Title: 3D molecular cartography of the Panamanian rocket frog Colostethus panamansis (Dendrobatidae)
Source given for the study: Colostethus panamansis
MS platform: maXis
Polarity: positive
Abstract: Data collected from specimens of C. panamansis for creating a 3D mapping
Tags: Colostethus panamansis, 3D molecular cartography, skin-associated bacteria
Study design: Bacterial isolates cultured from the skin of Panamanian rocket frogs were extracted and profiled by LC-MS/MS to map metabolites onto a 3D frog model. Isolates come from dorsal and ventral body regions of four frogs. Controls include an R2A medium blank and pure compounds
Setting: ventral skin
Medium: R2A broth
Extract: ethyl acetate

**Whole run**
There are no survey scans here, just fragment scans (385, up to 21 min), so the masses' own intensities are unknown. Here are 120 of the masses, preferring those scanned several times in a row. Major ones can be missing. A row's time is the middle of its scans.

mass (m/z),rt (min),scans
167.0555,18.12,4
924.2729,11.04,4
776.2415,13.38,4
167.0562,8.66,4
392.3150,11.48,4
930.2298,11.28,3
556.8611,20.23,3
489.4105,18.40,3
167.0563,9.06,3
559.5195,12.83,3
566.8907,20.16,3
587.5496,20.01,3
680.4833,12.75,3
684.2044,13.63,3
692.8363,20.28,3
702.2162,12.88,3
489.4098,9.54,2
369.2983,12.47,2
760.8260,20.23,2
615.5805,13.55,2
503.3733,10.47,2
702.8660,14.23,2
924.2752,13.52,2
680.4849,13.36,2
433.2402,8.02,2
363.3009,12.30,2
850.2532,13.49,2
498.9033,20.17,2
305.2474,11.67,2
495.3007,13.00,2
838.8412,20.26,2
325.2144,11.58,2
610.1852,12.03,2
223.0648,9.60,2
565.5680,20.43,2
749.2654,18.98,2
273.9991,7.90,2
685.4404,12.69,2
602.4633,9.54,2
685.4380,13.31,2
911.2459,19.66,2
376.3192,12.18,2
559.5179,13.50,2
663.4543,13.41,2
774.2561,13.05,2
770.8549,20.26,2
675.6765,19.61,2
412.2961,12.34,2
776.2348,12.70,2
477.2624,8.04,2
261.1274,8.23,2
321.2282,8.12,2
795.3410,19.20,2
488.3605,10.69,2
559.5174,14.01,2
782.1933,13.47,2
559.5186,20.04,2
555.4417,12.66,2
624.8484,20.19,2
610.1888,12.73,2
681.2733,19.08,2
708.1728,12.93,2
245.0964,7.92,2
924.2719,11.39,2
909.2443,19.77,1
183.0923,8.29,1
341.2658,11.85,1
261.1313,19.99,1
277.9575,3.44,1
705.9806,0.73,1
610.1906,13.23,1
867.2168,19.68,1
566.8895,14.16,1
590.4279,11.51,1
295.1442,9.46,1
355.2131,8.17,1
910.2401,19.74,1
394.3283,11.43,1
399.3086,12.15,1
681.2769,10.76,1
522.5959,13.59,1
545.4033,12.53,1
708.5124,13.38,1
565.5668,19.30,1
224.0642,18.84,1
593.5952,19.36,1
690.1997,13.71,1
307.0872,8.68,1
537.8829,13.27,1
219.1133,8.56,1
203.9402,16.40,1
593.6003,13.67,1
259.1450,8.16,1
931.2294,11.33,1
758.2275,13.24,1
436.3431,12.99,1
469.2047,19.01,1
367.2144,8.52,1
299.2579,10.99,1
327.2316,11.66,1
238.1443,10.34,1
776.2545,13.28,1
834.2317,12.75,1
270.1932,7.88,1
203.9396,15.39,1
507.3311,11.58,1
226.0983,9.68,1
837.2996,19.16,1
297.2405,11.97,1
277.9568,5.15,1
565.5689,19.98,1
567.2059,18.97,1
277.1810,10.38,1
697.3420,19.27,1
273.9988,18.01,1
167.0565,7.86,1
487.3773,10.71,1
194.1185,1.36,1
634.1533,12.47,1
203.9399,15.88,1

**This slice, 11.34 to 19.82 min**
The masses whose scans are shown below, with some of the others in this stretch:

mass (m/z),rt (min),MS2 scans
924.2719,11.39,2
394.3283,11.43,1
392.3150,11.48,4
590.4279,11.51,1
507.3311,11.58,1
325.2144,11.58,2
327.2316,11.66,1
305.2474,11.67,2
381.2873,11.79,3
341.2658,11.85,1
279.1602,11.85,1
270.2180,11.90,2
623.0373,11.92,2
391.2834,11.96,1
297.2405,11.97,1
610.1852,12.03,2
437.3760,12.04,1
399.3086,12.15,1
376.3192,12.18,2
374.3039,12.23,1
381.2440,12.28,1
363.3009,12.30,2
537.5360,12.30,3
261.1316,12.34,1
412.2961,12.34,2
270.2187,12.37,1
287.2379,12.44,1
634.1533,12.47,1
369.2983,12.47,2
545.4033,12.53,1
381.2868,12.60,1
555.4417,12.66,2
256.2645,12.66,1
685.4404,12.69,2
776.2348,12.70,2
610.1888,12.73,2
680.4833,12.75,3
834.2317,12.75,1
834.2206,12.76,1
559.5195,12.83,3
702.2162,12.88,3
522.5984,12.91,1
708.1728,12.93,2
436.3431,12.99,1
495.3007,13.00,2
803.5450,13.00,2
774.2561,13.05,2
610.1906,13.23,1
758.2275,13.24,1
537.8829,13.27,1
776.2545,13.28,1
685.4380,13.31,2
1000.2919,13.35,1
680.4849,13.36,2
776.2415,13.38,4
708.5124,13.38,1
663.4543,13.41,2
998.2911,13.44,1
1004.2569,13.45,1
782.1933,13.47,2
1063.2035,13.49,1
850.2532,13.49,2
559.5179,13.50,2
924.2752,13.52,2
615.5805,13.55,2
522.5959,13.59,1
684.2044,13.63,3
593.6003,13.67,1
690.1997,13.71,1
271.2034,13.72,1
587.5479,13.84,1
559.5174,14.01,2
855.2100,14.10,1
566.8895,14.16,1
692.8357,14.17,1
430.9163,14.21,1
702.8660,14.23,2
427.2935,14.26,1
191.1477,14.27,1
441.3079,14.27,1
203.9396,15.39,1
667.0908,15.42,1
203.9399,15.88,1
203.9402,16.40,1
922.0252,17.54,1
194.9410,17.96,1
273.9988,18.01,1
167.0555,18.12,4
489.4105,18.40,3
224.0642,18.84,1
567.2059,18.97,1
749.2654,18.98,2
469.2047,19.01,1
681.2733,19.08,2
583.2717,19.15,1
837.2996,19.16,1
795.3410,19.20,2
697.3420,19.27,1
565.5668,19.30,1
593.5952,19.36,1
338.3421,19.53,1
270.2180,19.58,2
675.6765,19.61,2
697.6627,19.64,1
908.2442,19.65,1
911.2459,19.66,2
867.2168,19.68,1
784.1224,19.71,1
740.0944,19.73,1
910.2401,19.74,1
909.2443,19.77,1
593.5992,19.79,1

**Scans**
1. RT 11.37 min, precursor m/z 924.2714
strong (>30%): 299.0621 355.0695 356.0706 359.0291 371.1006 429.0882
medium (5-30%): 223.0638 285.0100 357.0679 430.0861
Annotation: Reads as siloxane background ion. Confidence 0.95.

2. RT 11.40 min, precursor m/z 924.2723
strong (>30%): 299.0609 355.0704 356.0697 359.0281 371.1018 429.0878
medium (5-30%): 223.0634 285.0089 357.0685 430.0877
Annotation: Reads as siloxane background ion. Confidence 0.95.

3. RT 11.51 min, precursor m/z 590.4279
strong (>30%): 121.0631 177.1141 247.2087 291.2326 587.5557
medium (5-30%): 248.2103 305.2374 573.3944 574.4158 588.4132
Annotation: Tentative composition C31H60NO9+. Much of the strong signal is not assigned to this ion.

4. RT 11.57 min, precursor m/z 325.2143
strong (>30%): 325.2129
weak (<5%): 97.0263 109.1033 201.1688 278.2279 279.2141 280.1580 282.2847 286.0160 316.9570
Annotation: The ion is C20H30NaO2+. Another ion of the same compound would help confirm this.

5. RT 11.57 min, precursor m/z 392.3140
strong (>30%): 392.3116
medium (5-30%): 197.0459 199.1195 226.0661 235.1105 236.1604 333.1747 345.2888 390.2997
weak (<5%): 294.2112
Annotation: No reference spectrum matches. Ranked ion formulas (unconfirmed): C24H42NO3+, score 0.14.

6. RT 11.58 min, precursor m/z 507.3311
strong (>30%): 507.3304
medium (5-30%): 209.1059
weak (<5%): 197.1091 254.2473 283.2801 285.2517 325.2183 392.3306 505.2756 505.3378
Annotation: The ion is C27H48NaO7+. Another ion of the same compound would help confirm this.

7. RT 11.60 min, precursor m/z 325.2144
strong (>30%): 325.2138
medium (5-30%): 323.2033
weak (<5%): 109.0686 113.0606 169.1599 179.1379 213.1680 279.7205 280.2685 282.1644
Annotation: The ion is C20H30NaO2+. Another ion of the same compound would help confirm this.

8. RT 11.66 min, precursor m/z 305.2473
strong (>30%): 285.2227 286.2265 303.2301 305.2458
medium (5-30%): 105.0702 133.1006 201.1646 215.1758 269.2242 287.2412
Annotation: The ion is C20H33O2+.

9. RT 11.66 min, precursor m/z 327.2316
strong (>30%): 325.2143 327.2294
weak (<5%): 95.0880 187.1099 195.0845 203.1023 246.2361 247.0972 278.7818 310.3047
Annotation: The ion is C20H32NaO2+. Another ion of the same compound would help confirm this.

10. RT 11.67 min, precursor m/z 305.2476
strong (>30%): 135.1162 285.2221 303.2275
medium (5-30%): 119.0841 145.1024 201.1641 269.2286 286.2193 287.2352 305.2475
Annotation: The ion is C20H33O2+. Confidence 1.00.
Peak formulas, by exact mass: 119.0841 C9H11+ | 135.1162 C10H15+ | 145.1024 C11H13+ | 201.1641 C15H21+ | 269.2286 C20H29+ | 287.2352 C20H31O+ | 305.2475 precursor

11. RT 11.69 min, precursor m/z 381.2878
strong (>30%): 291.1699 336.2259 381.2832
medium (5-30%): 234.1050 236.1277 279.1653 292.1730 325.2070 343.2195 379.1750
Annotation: Tentative composition C20H37N4O3+. This scan alone may not settle the call.

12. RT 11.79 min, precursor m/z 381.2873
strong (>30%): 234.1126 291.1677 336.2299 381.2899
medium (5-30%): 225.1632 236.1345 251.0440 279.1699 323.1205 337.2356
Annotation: Tentative composition C20H37N4O3+. This scan alone may not settle the call.

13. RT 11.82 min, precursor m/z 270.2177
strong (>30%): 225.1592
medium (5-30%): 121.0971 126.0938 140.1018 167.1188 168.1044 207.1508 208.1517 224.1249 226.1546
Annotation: Tentative composition C14H28N3O2+. This scan alone may not settle the call. Confidence 0.85.
Peak formulas, by exact mass: 121.0971 C4H13N2O2+ | 167.1188 C9H15N2O+ | 207.1508 C12H19N2O+ | 225.1592 C12H21N2O2+ | 226.1546 C11H20N3O2+

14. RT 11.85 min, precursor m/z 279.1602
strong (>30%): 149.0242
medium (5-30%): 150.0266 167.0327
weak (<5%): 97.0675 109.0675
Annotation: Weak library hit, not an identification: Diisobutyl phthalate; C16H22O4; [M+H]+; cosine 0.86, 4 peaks. No formula scored well.

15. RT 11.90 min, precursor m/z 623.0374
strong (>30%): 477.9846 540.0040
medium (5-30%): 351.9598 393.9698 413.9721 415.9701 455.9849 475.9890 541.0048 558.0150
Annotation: Reads as inorganic or metal-containing ion. This scan alone may not settle the call. Confidence 0.72.

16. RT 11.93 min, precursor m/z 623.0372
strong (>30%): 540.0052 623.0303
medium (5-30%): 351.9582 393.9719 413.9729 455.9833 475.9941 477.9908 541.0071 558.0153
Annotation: Reads as inorganic or metal-containing ion. This scan alone may not settle the call. Confidence 0.66.

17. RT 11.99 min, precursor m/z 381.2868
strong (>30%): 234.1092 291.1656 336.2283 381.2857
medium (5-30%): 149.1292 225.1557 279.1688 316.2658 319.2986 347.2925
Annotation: Tentative composition C20H37N4O3+. This scan alone may not settle the call. Confidence 0.69.
Peak formulas, by exact mass: 149.1292 C6H17N2O2+ | 279.1688 C15H23N2O3+ | 336.2283 C18H30N3O3+ | 381.2857 precursor

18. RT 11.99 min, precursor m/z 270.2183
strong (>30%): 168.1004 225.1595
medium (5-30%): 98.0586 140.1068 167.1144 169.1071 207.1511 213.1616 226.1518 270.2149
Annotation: Ion C14H28N3O2+, likely [M+H]+ of C14H27N3O2; structure open. Confidence 0.85.
Peak formulas, by exact mass: 98.0586 C5H8NO+ | 140.1068 C8H14NO+ | 168.1004 C9H14NO2+ | 207.1511 C12H19N2O+ | 213.1616 C11H21N2O2+ | 225.1595 C12H21N2O2+ | 270.2149 precursor

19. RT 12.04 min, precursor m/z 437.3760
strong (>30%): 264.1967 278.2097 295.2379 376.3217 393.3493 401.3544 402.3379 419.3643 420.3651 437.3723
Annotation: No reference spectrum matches. Ranked ion formulas (unconfirmed): C26H49N2O3+, score 0.88. The first would be C26H48N2O3 as [M+H]+. Under C26H49N2O3+: fragments: 419.3643 C26H47N2O2+, 402.3379 C26H44NO2+, 401.3544 C26H45N2O+, 393.3493 C24H45N2O2+, 376.3217 C24H42NO2+, 295.2379 C17H31N2O2+, 278.2097 C17H28NO2+, 264.1967 C16H26NO2+. Losses from the precursor: H2O to 419.3643, H2O + NH3 to 402.3379, 2 H2O to 401.3544.

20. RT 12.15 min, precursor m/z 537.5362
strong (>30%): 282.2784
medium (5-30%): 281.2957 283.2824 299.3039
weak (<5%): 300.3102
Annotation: Tentatively N-[2-(hexadecanoylamino)ethyl]hexadecanamide, CCCCCCCCCCCCCCCC(=O)NCCNC(=O)CCCCCCCCCCCCCCC or a related isomer (C34H68N2O2, [M+H]+). Confidence 0.66.
Peak formulas, by exact mass: 281.2957 C18H37N2+ | 282.2784 C18H36NO+ | 299.3039 C18H39N2O+

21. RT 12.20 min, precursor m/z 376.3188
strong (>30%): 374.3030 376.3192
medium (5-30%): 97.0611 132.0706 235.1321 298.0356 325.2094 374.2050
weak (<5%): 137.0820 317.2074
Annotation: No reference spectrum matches. Ranked ion formulas (unconfirmed): C24H42NO2+, score 0.27.

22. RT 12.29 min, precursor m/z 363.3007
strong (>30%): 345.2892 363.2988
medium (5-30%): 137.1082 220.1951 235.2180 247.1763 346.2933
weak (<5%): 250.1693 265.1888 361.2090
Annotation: Tentative composition C22H39N2O2+. Confidence 0.81.
Peak formulas, by exact mass: 137.1082 C8H13N2+ | 235.2180 C15H27N2+ | 265.1888 C15H25N2O2+ | 345.2892 C22H37N2O+ | 363.2988 precursor

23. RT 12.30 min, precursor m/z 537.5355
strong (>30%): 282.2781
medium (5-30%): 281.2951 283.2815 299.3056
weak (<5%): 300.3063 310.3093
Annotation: Tentatively N-[2-(hexadecanoylamino)ethyl]hexadecanamide, CCCCCCCCCCCCCCCC(=O)NCCNC(=O)CCCCCCCCCCCCCCC or a related isomer (C34H68N2O2, [M+H]+). Confidence 0.68. Class: Fatty Acyls.
Peak formulas, by exact mass: 281.2951 C18H37N2+ | 282.2781 C18H36NO+ | 299.3056 C18H39N2O+

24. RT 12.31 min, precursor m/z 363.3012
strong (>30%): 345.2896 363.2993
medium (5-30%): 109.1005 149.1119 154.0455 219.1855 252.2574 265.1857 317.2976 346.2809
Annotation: Tentative composition C22H39N2O2+. Confidence 0.55.
Peak formulas, by exact mass: 109.1005 C8H13+ | 219.1855 C14H23N2+ | 317.2976 C21H37N2+ | 345.2896 C22H37N2O+ | 363.2993 precursor

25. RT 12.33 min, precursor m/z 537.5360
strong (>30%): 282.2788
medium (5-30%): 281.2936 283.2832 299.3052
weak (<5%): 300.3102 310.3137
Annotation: Tentatively N-[2-(hexadecanoylamino)ethyl]hexadecanamide, CCCCCCCCCCCCCCCC(=O)NCCNC(=O)CCCCCCCCCCCCCCC or a related isomer (C34H68N2O2, [M+H]+). Confidence 0.68. Class: Fatty Acyls.
Peak formulas, by exact mass: 281.2936 C18H37N2+ | 282.2788 C18H36NO+ | 299.3052 C18H39N2O+

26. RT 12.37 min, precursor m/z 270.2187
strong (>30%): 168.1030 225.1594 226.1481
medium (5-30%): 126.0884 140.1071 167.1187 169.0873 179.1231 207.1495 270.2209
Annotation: Tentative composition C14H28N3O2+. Confidence 0.86.
Peak formulas, by exact mass: 140.1071 C8H14NO+ | 167.1187 C9H15N2O+ | 168.1030 C9H14NO2+ | 207.1495 C12H19N2O+ | 225.1594 C12H21N2O2+

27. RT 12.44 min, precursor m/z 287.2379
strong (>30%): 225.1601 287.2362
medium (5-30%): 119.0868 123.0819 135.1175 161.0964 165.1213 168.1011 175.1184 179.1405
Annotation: Tentative composition C20H31O+.

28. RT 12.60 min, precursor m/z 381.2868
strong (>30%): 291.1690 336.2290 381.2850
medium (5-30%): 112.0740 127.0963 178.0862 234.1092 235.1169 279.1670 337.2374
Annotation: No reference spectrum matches. No formula scored well. Losses from the precursor: C2H7N to 336.2290.

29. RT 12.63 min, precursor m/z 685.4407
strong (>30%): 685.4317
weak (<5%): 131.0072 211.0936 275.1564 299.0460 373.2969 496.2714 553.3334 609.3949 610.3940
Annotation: Tentative composition C42H63NaO4P+. Another ion of the same compound would help confirm this.

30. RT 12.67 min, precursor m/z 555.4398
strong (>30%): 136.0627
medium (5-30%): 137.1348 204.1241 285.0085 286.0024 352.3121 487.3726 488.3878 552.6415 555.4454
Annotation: Tentative composition C31H59N2O6+. Another ion of the same compound would help confirm this. Confidence 0.66.
Peak formulas, by exact mass: 204.1241 C9H18NO4+ | 487.3726 C26H51N2O6+

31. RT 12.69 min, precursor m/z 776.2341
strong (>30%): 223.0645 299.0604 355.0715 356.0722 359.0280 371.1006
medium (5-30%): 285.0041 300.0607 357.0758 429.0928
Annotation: Reads as siloxane background ion. Confidence 0.95.

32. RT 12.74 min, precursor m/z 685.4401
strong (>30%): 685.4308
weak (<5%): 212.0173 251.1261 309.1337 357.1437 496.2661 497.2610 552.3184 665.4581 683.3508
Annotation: Tentative composition C42H63NaO4P+. Another ion of the same compound would help confirm this.

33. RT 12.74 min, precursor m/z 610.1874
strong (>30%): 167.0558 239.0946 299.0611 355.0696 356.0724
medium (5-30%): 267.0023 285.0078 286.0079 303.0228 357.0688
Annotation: Reads as siloxane background ion. Confidence 0.95.

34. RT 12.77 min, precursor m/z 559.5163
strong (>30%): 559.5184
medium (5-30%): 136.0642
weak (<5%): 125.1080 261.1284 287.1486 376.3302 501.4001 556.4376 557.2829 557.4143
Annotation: The ion is C34H68N2NaO2+. Another ion of the same compound would help confirm this.

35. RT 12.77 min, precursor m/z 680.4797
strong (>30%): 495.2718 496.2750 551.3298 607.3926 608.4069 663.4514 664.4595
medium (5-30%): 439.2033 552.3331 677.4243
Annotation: [M+NH4]+ of C42H63O4P, probably Tris(2,4-di-tert-butylphenyl)phosphate, CC(C)(C)c1ccc(OP(=O)(Oc2ccc(C(C)(C)C)cc2C(C)(C)C)Oc2ccc(C(C)(C)C)cc2C(C)(C)C)c(C(C)(C)C)c1. Confidence 0.76.
Chance of each structure for C42H63O4P [M+NH4]+: Tris(2,4-di-tert-butylphenyl)phosphate, CC(C)(C)c1ccc(OP(=O)(Oc2ccc(C(C)(C)C)cc2C(C)(C)C)Oc2ccc(C(C)(C)C)cc2C(C)(C)C)c(C(C)(C)C)c1, p=76% | not listed, p=24%
Peak formulas, by exact mass: 439.2033 C26H32O4P+ | 495.2718 C30H40O4P+ | 551.3298 C34H48O4P+ | 607.3926 C38H56O4P+ | 663.4514 C42H64O4P+

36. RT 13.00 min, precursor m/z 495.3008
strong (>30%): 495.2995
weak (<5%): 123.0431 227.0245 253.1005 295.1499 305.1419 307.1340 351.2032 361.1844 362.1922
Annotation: The ion is C29H45NaO3P+. Another ion of the same compound would help confirm this.

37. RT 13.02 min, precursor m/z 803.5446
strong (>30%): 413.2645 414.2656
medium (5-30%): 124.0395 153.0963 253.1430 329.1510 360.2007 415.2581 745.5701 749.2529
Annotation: Tentative composition C48H76NaO8+. Confidence 0.55.
Peak formulas, by exact mass: 415.2581 C27H36NaO2+

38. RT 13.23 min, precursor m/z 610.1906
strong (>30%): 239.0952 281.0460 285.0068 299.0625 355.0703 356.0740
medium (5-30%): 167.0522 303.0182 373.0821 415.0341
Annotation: Reads as siloxane background ion. Confidence 0.95.

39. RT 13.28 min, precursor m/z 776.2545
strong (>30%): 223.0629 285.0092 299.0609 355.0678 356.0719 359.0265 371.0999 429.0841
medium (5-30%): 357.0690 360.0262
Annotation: Reads as siloxane background ion. Confidence 0.95.

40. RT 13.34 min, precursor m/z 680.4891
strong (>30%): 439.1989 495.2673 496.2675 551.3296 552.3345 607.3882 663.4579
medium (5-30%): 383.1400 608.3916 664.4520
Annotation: Tentative composition C42H67NO4P+. This scan alone may not settle the call. Confidence 0.83.
Peak formulas, by exact mass: 383.1400 C22H24O4P+ | 439.1989 C26H32O4P+ | 495.2673 C30H40O4P+ | 551.3296 C34H48O4P+ | 607.3882 C38H56O4P+ | 663.4579 C42H64O4P+ | 664.4520 C41H63NO4P+

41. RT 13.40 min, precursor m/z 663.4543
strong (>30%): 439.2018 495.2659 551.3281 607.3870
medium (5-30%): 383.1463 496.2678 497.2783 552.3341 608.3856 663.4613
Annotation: C42H63O4P, [M+H]+: Tris(2,4-di-tert-butylphenyl)phosphate or an isomer (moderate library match). CC(C)(C)c1ccc(OP(=O)(Oc2ccc(C(C)(C)C)cc2C(C)(C)C)Oc2ccc(C(C)(C)C)cc2C(C)(C)C)c(C(C)(C)C)c1.
Peak formulas, by exact mass: 439.2018 C26H32O4P+ | 495.2659 C30H40O4P+ | 497.2783 C30H42O4P+ | 551.3281 C34H48O4P+ | 607.3870 C38H56O4P+ | 663.4613 precursor

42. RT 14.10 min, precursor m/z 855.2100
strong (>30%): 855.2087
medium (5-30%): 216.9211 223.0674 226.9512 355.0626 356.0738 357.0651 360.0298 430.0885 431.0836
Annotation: Tentative composition C42H40NaO18+. Confidence 0.53.

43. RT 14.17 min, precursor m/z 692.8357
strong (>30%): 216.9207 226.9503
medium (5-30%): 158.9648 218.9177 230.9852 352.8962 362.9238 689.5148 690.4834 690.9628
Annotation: Reads as inorganic or metal-containing ion. Confidence 0.80.

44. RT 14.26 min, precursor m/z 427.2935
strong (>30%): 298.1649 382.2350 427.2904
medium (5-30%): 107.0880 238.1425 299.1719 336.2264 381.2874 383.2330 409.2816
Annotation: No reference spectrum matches. Ranked ion formulas (unconfirmed): C21H39N4O5+, score 0.26. Losses from the precursor: H2O to 409.2816, C2H7N to 382.2350, CH2O2 to 381.2874, C3H9NO2 to 336.2264.

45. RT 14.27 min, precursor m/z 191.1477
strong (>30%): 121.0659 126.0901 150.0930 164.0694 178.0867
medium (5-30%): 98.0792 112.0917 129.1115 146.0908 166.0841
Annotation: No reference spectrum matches. No formula scored well. Losses from the precursor: C2H7N to 146.0908. Fragments with one fitting formula: 146.0908 C5H12N3O2+.

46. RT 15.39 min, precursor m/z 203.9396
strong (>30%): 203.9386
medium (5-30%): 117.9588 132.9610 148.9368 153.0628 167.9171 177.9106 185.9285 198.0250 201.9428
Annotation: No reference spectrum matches. No formula scored well. Losses from the precursor: H2O to 185.9285, 2 H2O to 167.9171.

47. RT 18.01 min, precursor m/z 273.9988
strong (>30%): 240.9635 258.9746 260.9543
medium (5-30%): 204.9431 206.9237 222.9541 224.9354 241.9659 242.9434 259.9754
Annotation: Reads as inorganic or metal-containing ion. Confidence 0.80.

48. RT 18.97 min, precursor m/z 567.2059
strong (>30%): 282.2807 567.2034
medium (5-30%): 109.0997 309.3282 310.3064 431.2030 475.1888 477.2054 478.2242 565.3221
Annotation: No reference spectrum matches. No formula scored well.

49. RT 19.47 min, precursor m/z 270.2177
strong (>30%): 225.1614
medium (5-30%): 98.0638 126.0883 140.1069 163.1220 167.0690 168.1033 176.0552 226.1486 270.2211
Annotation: Ion C14H28N3O2+, likely [M+H]+ of C14H27N3O2; structure open. Confidence 0.79.
Peak formulas, by exact mass: 140.1069 C8H14NO+ | 168.1033 C9H14NO2+ | 225.1614 C12H21N2O2+

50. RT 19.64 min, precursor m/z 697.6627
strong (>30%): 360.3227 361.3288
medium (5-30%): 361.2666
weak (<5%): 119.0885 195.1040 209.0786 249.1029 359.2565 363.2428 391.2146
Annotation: Tentative composition C44H86N2NaO2+. Another ion of the same compound would help confirm this. Confidence 0.82.

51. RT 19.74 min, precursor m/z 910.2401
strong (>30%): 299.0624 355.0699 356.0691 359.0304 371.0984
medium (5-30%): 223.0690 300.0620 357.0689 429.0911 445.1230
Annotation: Reads as siloxane background ion. Confidence 0.95.

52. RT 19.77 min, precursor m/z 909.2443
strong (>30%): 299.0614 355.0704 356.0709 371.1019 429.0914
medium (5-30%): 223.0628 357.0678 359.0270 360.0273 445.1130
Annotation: Reads as siloxane background ion. Confidence 0.95.

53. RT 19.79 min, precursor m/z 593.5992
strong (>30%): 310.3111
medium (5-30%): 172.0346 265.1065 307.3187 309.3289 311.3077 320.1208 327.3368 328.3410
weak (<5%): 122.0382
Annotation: Tentative composition C38H77N2O2+. Confidence 0.58.
Chance of each structure for C38H76N2O2 [M+H]+: CCCCCCCCCCCCCCCCCC(=O)NCCNC(=O)CCCCCCCCCCCCCCCCC, p=43% | not listed, p=57%
Peak formulas, by exact mass: 309.3289 C20H41N2+ | 310.3111 C20H40NO+ | 311.3077 C19H39N2O+ | 327.3368 C20H43N2O+

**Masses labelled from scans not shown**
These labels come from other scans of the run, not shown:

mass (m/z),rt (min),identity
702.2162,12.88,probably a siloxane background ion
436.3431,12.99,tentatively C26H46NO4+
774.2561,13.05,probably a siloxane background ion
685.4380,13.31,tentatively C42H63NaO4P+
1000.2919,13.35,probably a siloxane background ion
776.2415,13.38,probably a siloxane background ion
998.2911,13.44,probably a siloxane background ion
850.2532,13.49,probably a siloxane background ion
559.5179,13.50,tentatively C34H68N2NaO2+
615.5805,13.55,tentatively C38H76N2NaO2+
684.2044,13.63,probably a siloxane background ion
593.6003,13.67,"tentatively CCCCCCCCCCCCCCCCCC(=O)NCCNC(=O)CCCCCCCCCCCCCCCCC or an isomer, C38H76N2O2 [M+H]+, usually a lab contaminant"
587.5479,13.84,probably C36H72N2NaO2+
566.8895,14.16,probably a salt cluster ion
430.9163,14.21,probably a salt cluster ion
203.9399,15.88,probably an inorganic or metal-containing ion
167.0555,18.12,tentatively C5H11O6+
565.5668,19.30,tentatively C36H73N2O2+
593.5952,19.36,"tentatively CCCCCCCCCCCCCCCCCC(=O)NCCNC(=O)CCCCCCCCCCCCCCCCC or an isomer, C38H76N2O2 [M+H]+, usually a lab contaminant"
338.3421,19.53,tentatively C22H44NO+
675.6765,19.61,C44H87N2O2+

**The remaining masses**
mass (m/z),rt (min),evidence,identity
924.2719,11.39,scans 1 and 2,probably a siloxane background ion
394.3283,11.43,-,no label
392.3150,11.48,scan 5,no label
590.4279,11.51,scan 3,tentatively C31H60NO9+ (the spectrum may be mixed)
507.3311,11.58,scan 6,probably C27H48NaO7+
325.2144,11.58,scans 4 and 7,probably C20H30NaO2+
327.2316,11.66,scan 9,probably C20H32NaO2+
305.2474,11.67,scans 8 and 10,probably C20H33O2+
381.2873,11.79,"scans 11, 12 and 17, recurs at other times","tentatively C20H37N4O3+ (perhaps background, or a peak's tail)"
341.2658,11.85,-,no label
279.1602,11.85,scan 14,no label
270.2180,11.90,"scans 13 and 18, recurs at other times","probably C14H27N3O2 [M+H]+ (perhaps background, or a peak's tail)"
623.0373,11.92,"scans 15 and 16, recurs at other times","probably an inorganic or metal-containing ion (perhaps background, or a peak's tail)"
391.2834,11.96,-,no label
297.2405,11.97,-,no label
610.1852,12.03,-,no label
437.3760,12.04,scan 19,no label
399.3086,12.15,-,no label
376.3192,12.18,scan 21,no label
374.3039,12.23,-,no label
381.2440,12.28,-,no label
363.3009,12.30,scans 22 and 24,tentatively C22H39N2O2+
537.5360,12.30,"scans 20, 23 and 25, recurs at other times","tentatively N-[2-(hexadecanoylamino)ethyl]hexadecanamide or an isomer, C34H68N2O2 [M+H]+, usually a lab contaminant (perhaps background, or a peak's tail)"
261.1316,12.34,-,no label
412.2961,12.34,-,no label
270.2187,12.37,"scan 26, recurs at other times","tentatively C14H28N3O2+ (perhaps background, or a peak's tail)"
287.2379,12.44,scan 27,tentatively C20H31O+
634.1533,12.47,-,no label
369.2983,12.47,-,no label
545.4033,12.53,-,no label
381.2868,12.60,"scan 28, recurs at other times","no label (perhaps background, or a peak's tail)"
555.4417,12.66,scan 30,tentatively C31H59N2O6+
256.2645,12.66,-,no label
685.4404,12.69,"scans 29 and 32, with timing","probably [M+Na]+ of the molecule that gives 680.4833 (likely Tris(2,4-di-tert-butylphenyl)phosphate), usually a lab contaminant"
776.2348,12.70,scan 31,probably a siloxane background ion
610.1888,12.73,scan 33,probably a siloxane background ion
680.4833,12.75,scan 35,"likely Tris(2,4-di-tert-butylphenyl)phosphate, C42H63O4P [M+NH4]+, usually a lab contaminant"
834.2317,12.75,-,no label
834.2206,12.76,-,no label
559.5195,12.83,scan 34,probably C34H68N2NaO2+
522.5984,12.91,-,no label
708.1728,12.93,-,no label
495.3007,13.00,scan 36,probably C29H45NaO3P+
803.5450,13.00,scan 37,tentatively C48H76NaO8+
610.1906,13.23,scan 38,probably a siloxane background ion
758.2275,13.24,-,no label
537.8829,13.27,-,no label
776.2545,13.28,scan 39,probably a siloxane background ion
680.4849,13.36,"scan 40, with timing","probably [M+NH4]+ of the molecule that gives 663.4543 (tentatively Tris(2,4-di-tert-butylphenyl)phosphate or an isomer), usually a lab contaminant"
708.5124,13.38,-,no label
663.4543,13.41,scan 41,"tentatively Tris(2,4-di-tert-butylphenyl)phosphate or an isomer, C42H63O4P [M+H]+, usually a lab contaminant"
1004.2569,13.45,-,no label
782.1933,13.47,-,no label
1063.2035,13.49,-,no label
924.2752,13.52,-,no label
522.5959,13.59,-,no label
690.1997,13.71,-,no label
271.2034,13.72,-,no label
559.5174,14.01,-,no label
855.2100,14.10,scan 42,tentatively C42H40NaO18+
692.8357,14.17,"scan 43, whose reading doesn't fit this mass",no label
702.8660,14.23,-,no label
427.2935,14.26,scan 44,no label
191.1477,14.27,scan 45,no label
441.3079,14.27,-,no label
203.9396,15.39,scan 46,no label
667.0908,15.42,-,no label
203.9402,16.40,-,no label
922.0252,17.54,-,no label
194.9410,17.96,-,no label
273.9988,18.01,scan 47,probably an inorganic or metal-containing ion
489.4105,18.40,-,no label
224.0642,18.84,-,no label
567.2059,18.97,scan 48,no label
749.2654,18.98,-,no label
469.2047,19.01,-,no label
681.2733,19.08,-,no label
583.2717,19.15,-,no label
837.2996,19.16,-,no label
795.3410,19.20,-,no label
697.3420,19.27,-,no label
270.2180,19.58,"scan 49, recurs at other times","probably C14H27N3O2 [M+H]+ (perhaps background, or a peak's tail)"
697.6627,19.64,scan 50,tentatively C44H86N2NaO2+
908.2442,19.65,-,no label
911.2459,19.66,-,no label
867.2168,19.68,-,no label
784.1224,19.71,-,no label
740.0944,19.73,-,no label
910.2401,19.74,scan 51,probably a siloxane background ion
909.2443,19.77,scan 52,probably a siloxane background ion
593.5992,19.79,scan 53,tentatively C38H77N2O2+

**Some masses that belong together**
- At 12.75 min, 2 masses probably come from one molecule, likely Tris(2,4-di-tert-butylphenyl)phosphate (C42H63O4P), usually a lab contaminant: 680.4833 [M+NH4]+ and 685.4404 [M+Na]+.
- At 13.41 min, 2 masses probably come from one molecule, tentatively Tris(2,4-di-tert-butylphenyl)phosphate or an isomer (C42H63O4P), usually a lab contaminant: 663.4543 [M+H]+ and 680.4849 [M+NH4]+.